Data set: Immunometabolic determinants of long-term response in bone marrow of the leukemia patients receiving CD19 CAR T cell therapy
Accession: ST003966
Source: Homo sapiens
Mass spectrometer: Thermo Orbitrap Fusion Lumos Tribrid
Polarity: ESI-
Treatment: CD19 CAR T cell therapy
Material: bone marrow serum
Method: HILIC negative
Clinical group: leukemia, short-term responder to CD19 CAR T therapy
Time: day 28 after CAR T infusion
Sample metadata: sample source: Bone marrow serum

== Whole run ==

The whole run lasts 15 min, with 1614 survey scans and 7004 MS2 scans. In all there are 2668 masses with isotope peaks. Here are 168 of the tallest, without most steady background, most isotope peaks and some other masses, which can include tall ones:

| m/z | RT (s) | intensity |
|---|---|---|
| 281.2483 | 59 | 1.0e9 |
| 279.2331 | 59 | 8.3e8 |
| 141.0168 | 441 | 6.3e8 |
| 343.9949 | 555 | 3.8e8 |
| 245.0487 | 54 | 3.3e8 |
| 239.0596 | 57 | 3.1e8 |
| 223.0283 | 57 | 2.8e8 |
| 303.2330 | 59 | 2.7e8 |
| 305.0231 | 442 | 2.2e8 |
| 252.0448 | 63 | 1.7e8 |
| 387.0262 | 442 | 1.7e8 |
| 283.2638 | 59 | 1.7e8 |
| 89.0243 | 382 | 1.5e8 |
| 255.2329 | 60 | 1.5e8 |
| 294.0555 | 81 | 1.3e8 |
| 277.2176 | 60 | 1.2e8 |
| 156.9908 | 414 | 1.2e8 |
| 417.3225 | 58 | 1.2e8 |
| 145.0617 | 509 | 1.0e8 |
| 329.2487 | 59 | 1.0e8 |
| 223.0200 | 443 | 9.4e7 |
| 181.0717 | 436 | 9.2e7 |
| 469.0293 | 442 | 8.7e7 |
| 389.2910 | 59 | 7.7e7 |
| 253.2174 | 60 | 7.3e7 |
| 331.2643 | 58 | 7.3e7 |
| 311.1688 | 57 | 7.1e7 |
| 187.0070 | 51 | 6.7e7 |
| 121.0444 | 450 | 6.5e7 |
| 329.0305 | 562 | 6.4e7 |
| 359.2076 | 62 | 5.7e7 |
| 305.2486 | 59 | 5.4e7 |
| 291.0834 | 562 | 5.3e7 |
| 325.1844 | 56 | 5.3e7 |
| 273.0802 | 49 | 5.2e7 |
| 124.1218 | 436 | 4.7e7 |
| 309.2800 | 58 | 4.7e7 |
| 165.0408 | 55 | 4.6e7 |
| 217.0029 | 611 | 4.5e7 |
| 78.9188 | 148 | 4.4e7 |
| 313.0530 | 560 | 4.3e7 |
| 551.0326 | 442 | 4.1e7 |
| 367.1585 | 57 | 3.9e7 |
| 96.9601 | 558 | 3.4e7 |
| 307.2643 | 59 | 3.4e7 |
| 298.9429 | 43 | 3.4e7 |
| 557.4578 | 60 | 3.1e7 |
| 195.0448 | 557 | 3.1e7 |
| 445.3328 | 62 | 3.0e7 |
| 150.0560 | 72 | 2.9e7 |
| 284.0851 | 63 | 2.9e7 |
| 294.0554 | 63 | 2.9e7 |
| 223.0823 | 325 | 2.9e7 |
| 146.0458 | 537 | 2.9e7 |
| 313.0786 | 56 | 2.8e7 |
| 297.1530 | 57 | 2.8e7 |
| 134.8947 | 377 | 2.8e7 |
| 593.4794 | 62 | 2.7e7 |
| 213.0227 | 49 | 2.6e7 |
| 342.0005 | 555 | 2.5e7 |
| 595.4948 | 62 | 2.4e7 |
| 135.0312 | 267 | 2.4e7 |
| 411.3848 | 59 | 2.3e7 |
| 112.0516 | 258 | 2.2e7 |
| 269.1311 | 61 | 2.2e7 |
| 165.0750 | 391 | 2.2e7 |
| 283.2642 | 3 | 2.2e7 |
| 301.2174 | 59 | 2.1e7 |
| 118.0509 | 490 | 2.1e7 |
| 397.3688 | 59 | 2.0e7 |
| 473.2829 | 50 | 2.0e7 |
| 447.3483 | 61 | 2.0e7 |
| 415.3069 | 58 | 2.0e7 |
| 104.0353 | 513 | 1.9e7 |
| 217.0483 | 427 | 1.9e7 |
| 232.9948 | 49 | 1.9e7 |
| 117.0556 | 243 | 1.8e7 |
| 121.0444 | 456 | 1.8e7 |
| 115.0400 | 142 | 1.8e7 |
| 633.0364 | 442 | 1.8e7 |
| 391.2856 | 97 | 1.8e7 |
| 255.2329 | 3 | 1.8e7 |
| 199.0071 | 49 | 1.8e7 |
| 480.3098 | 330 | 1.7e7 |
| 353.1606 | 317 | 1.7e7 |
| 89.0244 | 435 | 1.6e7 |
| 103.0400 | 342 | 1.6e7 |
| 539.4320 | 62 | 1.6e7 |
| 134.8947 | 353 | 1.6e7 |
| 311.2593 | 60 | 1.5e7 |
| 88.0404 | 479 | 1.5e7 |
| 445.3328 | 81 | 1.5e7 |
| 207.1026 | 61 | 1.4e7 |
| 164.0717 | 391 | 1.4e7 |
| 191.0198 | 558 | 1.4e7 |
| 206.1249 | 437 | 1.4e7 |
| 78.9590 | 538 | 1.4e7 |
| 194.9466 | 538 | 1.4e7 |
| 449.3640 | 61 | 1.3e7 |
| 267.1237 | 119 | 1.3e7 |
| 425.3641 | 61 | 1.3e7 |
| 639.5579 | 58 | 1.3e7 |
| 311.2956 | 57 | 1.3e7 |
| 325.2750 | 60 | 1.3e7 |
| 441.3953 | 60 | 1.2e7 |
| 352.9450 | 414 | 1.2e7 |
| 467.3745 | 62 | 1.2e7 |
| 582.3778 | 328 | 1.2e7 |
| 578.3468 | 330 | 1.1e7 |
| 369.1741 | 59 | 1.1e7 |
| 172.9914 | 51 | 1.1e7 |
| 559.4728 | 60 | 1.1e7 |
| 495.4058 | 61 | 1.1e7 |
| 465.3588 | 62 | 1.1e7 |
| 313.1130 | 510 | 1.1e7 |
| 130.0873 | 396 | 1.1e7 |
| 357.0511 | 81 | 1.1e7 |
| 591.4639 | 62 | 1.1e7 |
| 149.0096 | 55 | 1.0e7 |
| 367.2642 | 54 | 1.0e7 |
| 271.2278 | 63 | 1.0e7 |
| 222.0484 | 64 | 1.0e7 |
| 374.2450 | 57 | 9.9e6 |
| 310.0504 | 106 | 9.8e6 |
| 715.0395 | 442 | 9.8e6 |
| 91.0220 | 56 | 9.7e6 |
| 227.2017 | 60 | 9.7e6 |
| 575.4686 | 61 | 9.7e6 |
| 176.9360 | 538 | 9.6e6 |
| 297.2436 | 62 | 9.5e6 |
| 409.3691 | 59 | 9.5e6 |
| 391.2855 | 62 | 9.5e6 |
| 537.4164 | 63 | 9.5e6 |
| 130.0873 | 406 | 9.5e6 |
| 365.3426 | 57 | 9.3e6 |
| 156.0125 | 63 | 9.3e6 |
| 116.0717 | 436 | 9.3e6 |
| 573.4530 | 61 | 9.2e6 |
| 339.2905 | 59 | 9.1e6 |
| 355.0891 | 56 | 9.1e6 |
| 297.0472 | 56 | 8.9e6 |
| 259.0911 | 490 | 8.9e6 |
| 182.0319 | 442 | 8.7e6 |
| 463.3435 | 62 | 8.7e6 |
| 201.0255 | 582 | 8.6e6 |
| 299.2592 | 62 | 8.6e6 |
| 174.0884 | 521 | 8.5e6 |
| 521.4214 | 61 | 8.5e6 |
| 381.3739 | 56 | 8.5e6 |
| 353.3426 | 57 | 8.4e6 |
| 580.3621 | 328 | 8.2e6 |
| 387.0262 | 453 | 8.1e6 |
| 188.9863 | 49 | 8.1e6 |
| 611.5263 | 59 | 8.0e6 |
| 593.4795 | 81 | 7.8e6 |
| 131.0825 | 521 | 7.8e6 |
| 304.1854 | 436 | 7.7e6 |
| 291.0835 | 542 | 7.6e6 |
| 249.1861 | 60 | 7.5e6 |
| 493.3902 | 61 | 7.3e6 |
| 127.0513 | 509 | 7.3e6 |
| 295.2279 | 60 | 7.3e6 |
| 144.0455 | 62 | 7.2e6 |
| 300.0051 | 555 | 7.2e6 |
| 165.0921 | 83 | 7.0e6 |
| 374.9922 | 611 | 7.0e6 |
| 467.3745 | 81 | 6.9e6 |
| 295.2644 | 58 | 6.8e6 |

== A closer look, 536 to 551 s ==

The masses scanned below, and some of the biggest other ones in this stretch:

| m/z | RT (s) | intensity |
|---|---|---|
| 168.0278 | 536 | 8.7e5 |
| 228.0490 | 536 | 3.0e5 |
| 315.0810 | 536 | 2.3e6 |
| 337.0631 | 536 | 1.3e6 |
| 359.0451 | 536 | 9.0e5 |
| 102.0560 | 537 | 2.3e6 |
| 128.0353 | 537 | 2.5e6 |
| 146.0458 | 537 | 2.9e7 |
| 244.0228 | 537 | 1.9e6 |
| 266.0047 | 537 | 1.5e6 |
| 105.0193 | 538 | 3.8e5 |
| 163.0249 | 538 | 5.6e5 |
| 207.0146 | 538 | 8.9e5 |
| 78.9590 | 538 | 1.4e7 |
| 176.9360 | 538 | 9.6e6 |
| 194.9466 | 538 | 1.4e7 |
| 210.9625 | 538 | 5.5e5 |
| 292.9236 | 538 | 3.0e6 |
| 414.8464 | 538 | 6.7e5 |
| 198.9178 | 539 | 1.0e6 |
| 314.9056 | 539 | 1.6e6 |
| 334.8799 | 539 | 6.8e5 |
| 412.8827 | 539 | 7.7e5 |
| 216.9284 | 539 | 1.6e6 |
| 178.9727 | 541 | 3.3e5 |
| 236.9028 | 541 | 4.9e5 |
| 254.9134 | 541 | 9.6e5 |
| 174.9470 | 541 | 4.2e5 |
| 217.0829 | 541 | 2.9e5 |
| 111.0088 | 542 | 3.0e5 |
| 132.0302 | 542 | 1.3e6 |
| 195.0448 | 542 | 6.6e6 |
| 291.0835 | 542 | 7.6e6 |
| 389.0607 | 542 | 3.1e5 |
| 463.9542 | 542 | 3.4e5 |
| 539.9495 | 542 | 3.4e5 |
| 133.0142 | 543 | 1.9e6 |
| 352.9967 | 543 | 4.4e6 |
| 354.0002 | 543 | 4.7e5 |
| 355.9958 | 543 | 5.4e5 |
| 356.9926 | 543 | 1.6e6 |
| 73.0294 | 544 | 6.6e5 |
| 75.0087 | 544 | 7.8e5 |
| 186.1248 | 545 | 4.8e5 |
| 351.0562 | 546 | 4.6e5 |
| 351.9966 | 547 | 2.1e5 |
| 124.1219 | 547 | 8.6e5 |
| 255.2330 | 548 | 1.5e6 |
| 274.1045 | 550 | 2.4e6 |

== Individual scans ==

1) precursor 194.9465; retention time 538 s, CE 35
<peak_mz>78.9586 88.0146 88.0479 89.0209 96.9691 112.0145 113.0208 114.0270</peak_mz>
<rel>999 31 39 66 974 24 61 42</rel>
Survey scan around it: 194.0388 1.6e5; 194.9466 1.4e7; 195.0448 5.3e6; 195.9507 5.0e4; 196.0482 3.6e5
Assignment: Likely inorganic or metal-containing ion.

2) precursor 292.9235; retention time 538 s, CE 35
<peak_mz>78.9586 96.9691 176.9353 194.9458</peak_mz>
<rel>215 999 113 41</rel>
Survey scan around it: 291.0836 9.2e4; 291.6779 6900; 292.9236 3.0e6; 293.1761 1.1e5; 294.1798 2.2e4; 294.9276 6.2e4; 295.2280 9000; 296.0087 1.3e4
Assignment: Likely inorganic or metal-containing ion.

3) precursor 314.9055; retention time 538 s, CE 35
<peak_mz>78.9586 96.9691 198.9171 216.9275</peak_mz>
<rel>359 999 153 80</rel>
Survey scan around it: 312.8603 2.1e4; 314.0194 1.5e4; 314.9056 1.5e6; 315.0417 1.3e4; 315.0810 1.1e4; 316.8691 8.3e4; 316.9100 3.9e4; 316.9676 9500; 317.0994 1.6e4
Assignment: Likely inorganic or metal-containing ion.

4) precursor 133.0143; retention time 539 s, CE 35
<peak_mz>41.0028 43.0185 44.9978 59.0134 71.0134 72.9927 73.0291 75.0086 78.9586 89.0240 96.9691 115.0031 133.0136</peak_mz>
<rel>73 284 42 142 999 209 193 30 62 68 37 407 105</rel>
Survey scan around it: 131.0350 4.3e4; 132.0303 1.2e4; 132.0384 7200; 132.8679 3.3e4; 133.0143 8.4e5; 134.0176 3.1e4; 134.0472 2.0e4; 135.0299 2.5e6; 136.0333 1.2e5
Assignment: C4H6O5, seen as [M-H]-. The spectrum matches Malic acid, O=C(O)CC(O)C(=O)O (MSI level 2). Isomers are not excluded. (Organic acids and derivatives > Hydroxy acids and derivatives).
Peak formulas, by exact mass:
133.0136 = C4H5O5- precursor
115.0031 = C4H3O4-
89.0240 = C3H5O3-
72.9927 = C2HO3-
71.0134 = C3H3O2-
59.0134 = C2H3O2- acetate or sugar cross-ring ion
44.9978 = CHO2-
43.0185 = C2H3O-
41.0028 = C2HO-

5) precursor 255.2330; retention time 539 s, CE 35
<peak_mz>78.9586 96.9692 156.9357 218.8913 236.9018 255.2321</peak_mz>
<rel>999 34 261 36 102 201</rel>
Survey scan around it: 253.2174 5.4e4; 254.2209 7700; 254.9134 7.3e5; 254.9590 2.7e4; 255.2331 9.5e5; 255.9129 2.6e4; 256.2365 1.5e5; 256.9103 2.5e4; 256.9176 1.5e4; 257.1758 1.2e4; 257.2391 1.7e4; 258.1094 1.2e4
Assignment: Tentative composition C16H31O2-. Some main peaks are unassigned, so the spectrum may be mixed.

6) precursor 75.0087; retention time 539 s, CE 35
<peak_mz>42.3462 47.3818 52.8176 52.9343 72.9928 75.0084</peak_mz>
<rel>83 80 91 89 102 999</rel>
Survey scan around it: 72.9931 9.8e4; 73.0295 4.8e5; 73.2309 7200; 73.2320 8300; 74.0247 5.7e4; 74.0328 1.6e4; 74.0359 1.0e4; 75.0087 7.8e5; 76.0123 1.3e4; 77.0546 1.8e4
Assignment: C2H3O3-; most likely C2H4O3 as [M-H]-. No structure assigned.

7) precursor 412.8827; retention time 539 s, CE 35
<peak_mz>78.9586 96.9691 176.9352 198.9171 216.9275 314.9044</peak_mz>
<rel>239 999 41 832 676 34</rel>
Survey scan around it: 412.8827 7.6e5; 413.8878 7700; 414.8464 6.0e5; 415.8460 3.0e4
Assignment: Likely inorganic or metal-containing ion.

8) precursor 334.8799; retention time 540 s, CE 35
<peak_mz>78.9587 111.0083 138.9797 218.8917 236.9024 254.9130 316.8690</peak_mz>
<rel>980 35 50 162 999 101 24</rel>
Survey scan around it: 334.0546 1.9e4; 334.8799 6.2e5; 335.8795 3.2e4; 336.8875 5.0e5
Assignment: Likely inorganic or metal-containing ion.

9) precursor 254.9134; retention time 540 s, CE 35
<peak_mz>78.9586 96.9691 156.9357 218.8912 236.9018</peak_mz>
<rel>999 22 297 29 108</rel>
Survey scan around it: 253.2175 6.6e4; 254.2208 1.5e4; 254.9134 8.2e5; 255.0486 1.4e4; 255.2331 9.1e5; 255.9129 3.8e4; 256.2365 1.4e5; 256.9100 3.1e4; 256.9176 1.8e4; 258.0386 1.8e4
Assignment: Likely inorganic or metal-containing ion. The spectrum may be mixed.

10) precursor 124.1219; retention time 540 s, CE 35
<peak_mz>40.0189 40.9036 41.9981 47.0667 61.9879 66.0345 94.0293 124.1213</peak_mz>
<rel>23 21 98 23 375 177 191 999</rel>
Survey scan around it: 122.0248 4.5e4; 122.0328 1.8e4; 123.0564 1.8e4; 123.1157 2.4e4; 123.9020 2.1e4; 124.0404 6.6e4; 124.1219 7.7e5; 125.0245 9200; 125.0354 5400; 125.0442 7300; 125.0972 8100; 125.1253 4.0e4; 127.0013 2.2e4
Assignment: No formula scored well. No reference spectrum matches.

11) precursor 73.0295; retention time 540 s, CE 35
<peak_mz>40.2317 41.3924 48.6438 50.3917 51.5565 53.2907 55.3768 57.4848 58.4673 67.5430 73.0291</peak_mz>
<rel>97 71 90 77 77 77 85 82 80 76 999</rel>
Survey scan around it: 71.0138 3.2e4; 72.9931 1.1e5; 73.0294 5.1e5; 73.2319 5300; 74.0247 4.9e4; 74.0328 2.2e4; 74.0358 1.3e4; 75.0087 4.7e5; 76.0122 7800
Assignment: Ion formula C3H5O2-; adduct and structure open. A better scan would help confirm this.

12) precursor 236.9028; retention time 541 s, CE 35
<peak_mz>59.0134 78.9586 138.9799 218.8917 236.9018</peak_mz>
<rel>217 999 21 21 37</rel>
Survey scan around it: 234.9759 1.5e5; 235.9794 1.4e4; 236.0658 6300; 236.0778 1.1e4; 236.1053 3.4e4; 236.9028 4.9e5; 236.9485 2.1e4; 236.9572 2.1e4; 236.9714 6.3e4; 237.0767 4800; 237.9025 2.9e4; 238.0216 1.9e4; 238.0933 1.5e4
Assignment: Likely inorganic or metal-containing ion.

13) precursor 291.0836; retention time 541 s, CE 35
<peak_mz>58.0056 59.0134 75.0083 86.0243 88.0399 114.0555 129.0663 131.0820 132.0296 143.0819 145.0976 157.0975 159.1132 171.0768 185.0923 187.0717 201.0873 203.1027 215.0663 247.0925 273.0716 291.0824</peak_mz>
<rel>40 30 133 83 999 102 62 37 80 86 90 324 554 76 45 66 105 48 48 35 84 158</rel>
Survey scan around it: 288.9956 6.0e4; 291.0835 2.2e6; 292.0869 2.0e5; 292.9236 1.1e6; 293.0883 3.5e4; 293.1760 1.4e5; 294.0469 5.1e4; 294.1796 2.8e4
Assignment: Neutral formula C10H16N2O8 ([M-H]-); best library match EDTA, SMILES O=C(O)CN(CCN(CC(=O)O)CC(=O)O)CC(=O)O. (Carboxylic acids and derivatives).
Peak formulas, by exact mass:
291.0824 = C10H15N2O8- precursor
273.0716 = C10H13N2O7-
247.0925 = C9H15N2O6-
215.0663 = C8H11N2O5-
203.1027 = C8H15N2O4-
201.0873 = C8H13N2O4-
187.0717 = C7H11N2O4-
185.0923 = C8H13N2O3-
171.0768 = C7H11N2O3-
159.1132 = C7H15N2O2-
157.0975 = C7H13N2O2-
145.0976 = C6H13N2O2-
143.0819 = C6H11N2O2-
132.0296 = C4H6NO4- (*N(CC(=O)O)CC(=O)O)
131.0820 = C5H11N2O2-
129.0663 = C5H9N2O2-
114.0555 = C5H8NO2-
88.0399 = C3H6NO2-
86.0243 = C3H4NO2-
75.0083 = C2H3O3-
59.0134 = C2H3O2- acetate or sugar cross-ring ion

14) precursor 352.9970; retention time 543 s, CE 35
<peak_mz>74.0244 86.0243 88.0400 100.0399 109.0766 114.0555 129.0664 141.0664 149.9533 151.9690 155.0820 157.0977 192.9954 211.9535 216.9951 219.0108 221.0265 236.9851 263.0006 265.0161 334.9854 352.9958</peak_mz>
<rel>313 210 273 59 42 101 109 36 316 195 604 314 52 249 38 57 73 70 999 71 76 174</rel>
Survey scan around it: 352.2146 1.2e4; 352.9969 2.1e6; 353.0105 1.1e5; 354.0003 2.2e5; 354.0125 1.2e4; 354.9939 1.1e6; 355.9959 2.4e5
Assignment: Fragments with one fitting formula: 129.0664 C5H9N2O2-, 114.0555 C5H8NO2-, 100.0399 C4H6NO2-, 88.0400 C3H6NO2-, 86.0243 C3H4NO2-, 74.0244 C2H4NO2-. Commonly read as 74.0244 (glycinate), though other structures fit. No formula scored well. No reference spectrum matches.

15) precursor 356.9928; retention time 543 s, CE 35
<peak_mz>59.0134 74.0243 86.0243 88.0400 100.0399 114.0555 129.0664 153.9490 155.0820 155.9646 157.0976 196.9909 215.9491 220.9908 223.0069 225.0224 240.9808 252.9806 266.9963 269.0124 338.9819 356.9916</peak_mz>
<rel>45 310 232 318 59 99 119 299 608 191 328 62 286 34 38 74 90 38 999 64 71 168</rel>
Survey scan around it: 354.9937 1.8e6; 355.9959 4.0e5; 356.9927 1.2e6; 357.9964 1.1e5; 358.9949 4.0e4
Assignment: Fragments with one fitting formula: 155.0820 C7H11N2O2-, 129.0664 C5H9N2O2-, 114.0555 C5H8NO2-, 100.0399 C4H6NO2-, 88.0400 C3H6NO2-, 86.0243 C3H4NO2-, 74.0243 C2H4NO2-. Commonly read as 74.0243 (glycinate), though other structures fit. No formula scored well. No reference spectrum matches.

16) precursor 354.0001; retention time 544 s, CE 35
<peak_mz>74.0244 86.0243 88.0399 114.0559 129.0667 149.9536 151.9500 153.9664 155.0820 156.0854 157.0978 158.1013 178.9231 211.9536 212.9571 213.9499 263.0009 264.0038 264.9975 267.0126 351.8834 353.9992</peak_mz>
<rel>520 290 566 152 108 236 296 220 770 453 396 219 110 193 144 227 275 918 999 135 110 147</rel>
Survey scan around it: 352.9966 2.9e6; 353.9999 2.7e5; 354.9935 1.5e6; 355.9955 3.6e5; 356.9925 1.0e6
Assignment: Fragments with one fitting formula: 129.0667 C5H9N2O2-, 114.0559 C5H8NO2-, 88.0399 C3H6NO2-, 86.0243 C3H4NO2-, 74.0244 C2H4NO2-. Commonly read as 74.0244 (glycinate), though other structures fit. No formula scored well. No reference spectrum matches.

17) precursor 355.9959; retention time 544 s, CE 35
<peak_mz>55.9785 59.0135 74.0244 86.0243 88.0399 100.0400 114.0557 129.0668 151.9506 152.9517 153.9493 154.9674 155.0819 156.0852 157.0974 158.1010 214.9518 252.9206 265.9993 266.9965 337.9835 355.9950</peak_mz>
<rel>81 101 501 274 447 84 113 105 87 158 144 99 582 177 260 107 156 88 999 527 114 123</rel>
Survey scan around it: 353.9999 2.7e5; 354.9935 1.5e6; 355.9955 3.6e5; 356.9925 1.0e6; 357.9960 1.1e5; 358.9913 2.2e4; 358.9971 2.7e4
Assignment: Losses from the precursor: H2O to 337.9835. Candidate ion formulas, none certain: C8H11N3O9PS-, score 0.55; C9H11ClN3O8S-, score 0.08. The first would be C8H12N3O9PS as [M-H]-. If C8H11N3O9PS-: fragments: 337.9835 C8H9N3O8PS-, 265.9993 C6H9N3O5PS-, 214.9518 C2H4N2O6PS-, 155.0819 C7H11N2O2-, 129.0668 C5H9N2O2-, 114.0557 C5H8NO2-, 100.0400 C4H6NO2-, 88.0399 C3H6NO2-, 86.0243 C3H4NO2-, 74.0244 C2H4NO2-, 59.0135 C2H3O2-. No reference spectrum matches.

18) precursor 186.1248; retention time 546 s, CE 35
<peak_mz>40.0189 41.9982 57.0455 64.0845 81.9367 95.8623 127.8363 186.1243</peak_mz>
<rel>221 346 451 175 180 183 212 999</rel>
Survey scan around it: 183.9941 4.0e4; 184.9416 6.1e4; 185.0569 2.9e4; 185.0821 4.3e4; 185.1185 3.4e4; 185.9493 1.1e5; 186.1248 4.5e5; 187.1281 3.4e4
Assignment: Tentatively NIL, CC(=N)NCCCCC(N)C(=O)O (C8H17N3O2, [M-H]-). Class: Carboxylic acids and derivatives.
Peak formulas, by exact mass:
186.1243 = C8H16N3O2- precursor
57.0455 = C2H5N2-
41.9982 = CNO-
40.0189 = C2H2N-
Possible structures for C8H17N3O2 [M-H]- (probability):
NIL, CC(=N)NCCCCC(N)C(=O)O, p=53%
not listed, p=47%

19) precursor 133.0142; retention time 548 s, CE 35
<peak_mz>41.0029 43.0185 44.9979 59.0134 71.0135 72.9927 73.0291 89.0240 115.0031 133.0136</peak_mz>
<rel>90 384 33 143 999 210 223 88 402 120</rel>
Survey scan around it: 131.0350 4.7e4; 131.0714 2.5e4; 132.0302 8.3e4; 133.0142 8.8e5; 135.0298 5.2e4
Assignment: C4H6O5, seen as [M-H]-. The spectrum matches Malic acid, O=C(O)C(O)CC(=O)O (MSI level 2). Class: Organic acids and derivatives / Hydroxy acids and derivatives.
Peak formulas, by exact mass:
133.0136 = C4H5O5- precursor
115.0031 = C4H3O4-
89.0240 = C3H5O3-
72.9927 = C2HO3-
71.0135 = C3H3O2-
59.0134 = C2H3O2- acetate or sugar cross-ring ion
44.9979 = CHO2-
43.0185 = C2H3O-
41.0029 = C2HO-

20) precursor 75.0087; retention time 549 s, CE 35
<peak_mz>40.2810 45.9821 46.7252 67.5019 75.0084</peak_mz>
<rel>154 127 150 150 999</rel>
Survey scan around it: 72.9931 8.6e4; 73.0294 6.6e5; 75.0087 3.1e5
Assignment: Ion formula C2H3O3-; adduct and structure open. A better scan would help confirm this.

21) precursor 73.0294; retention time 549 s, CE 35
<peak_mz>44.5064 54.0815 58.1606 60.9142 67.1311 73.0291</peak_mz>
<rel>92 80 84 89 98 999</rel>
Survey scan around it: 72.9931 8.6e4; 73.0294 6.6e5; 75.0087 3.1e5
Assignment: Ion formula C3H5O2-; adduct and structure open. A better scan would help confirm this.

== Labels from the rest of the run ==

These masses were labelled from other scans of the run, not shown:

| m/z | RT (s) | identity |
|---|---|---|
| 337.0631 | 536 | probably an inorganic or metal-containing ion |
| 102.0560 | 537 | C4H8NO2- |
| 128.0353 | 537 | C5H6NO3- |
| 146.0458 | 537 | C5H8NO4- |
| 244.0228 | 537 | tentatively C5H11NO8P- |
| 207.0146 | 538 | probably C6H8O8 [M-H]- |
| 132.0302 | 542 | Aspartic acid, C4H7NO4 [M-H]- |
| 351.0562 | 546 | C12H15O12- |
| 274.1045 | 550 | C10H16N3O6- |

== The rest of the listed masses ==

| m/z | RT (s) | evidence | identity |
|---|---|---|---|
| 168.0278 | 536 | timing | probably [M+Na-2H]- of the molecule that gives 146.0458 (C5H9NO4) |
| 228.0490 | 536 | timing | probably [M-H+CH3COONa]- of the molecule that gives 146.0458 (C5H9NO4) |
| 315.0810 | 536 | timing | probably [2M+Na-2H]- of the molecule that gives 146.0458 (C5H9NO4) |
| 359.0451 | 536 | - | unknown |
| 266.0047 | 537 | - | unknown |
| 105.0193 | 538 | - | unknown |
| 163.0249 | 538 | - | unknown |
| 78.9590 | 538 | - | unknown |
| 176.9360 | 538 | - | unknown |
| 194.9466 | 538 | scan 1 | probably an inorganic or metal-containing ion |
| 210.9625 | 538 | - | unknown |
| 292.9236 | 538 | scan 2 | probably an inorganic or metal-containing ion |
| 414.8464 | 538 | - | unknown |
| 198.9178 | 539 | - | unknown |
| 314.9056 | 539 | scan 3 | probably an inorganic or metal-containing ion |
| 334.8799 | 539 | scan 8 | probably an inorganic or metal-containing ion |
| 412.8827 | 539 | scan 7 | probably an inorganic or metal-containing ion |
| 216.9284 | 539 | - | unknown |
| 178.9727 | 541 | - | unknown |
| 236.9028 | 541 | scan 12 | probably an inorganic or metal-containing ion |
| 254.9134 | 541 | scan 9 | probably an inorganic or metal-containing ion |
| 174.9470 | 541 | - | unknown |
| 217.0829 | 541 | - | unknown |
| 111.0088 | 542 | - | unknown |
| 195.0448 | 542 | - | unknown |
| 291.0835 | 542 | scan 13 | putatively EDTA, C10H16N2O8 [M-H]-, usually a lab contaminant |
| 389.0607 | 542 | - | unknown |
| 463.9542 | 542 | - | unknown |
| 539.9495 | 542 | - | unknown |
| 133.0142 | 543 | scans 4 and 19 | putatively Malic acid, C4H6O5 [M-H]- |
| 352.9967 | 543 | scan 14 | unknown |
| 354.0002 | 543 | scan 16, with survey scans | probably an isotope peak of 352.9967 |
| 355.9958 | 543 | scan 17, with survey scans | probably an isotope peak of 352.9967 |
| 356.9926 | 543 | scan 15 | unknown |
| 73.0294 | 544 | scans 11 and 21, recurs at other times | probably C3H5O2- (perhaps background, or a peak's tail) |
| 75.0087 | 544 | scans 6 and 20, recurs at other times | probably C2H4O3 [M-H]- (perhaps background, or a peak's tail) |
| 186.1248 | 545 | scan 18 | tentatively NIL, C8H17N3O2 [M-H]- |
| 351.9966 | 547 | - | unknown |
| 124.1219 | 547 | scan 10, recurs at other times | unknown (perhaps background, or a peak's tail) |
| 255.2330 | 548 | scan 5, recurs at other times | tentatively C16H31O2- (the spectrum may be mixed) (perhaps background, or a peak's tail) |

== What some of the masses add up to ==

- At 537 s, 4 masses probably come from one molecule, C5H9NO4: 146.0458 [M-H]-, 168.0278 [M+Na-2H]-, 228.0490 [M-H+CH3COONa]- and 315.0810 [2M+Na-2H]-.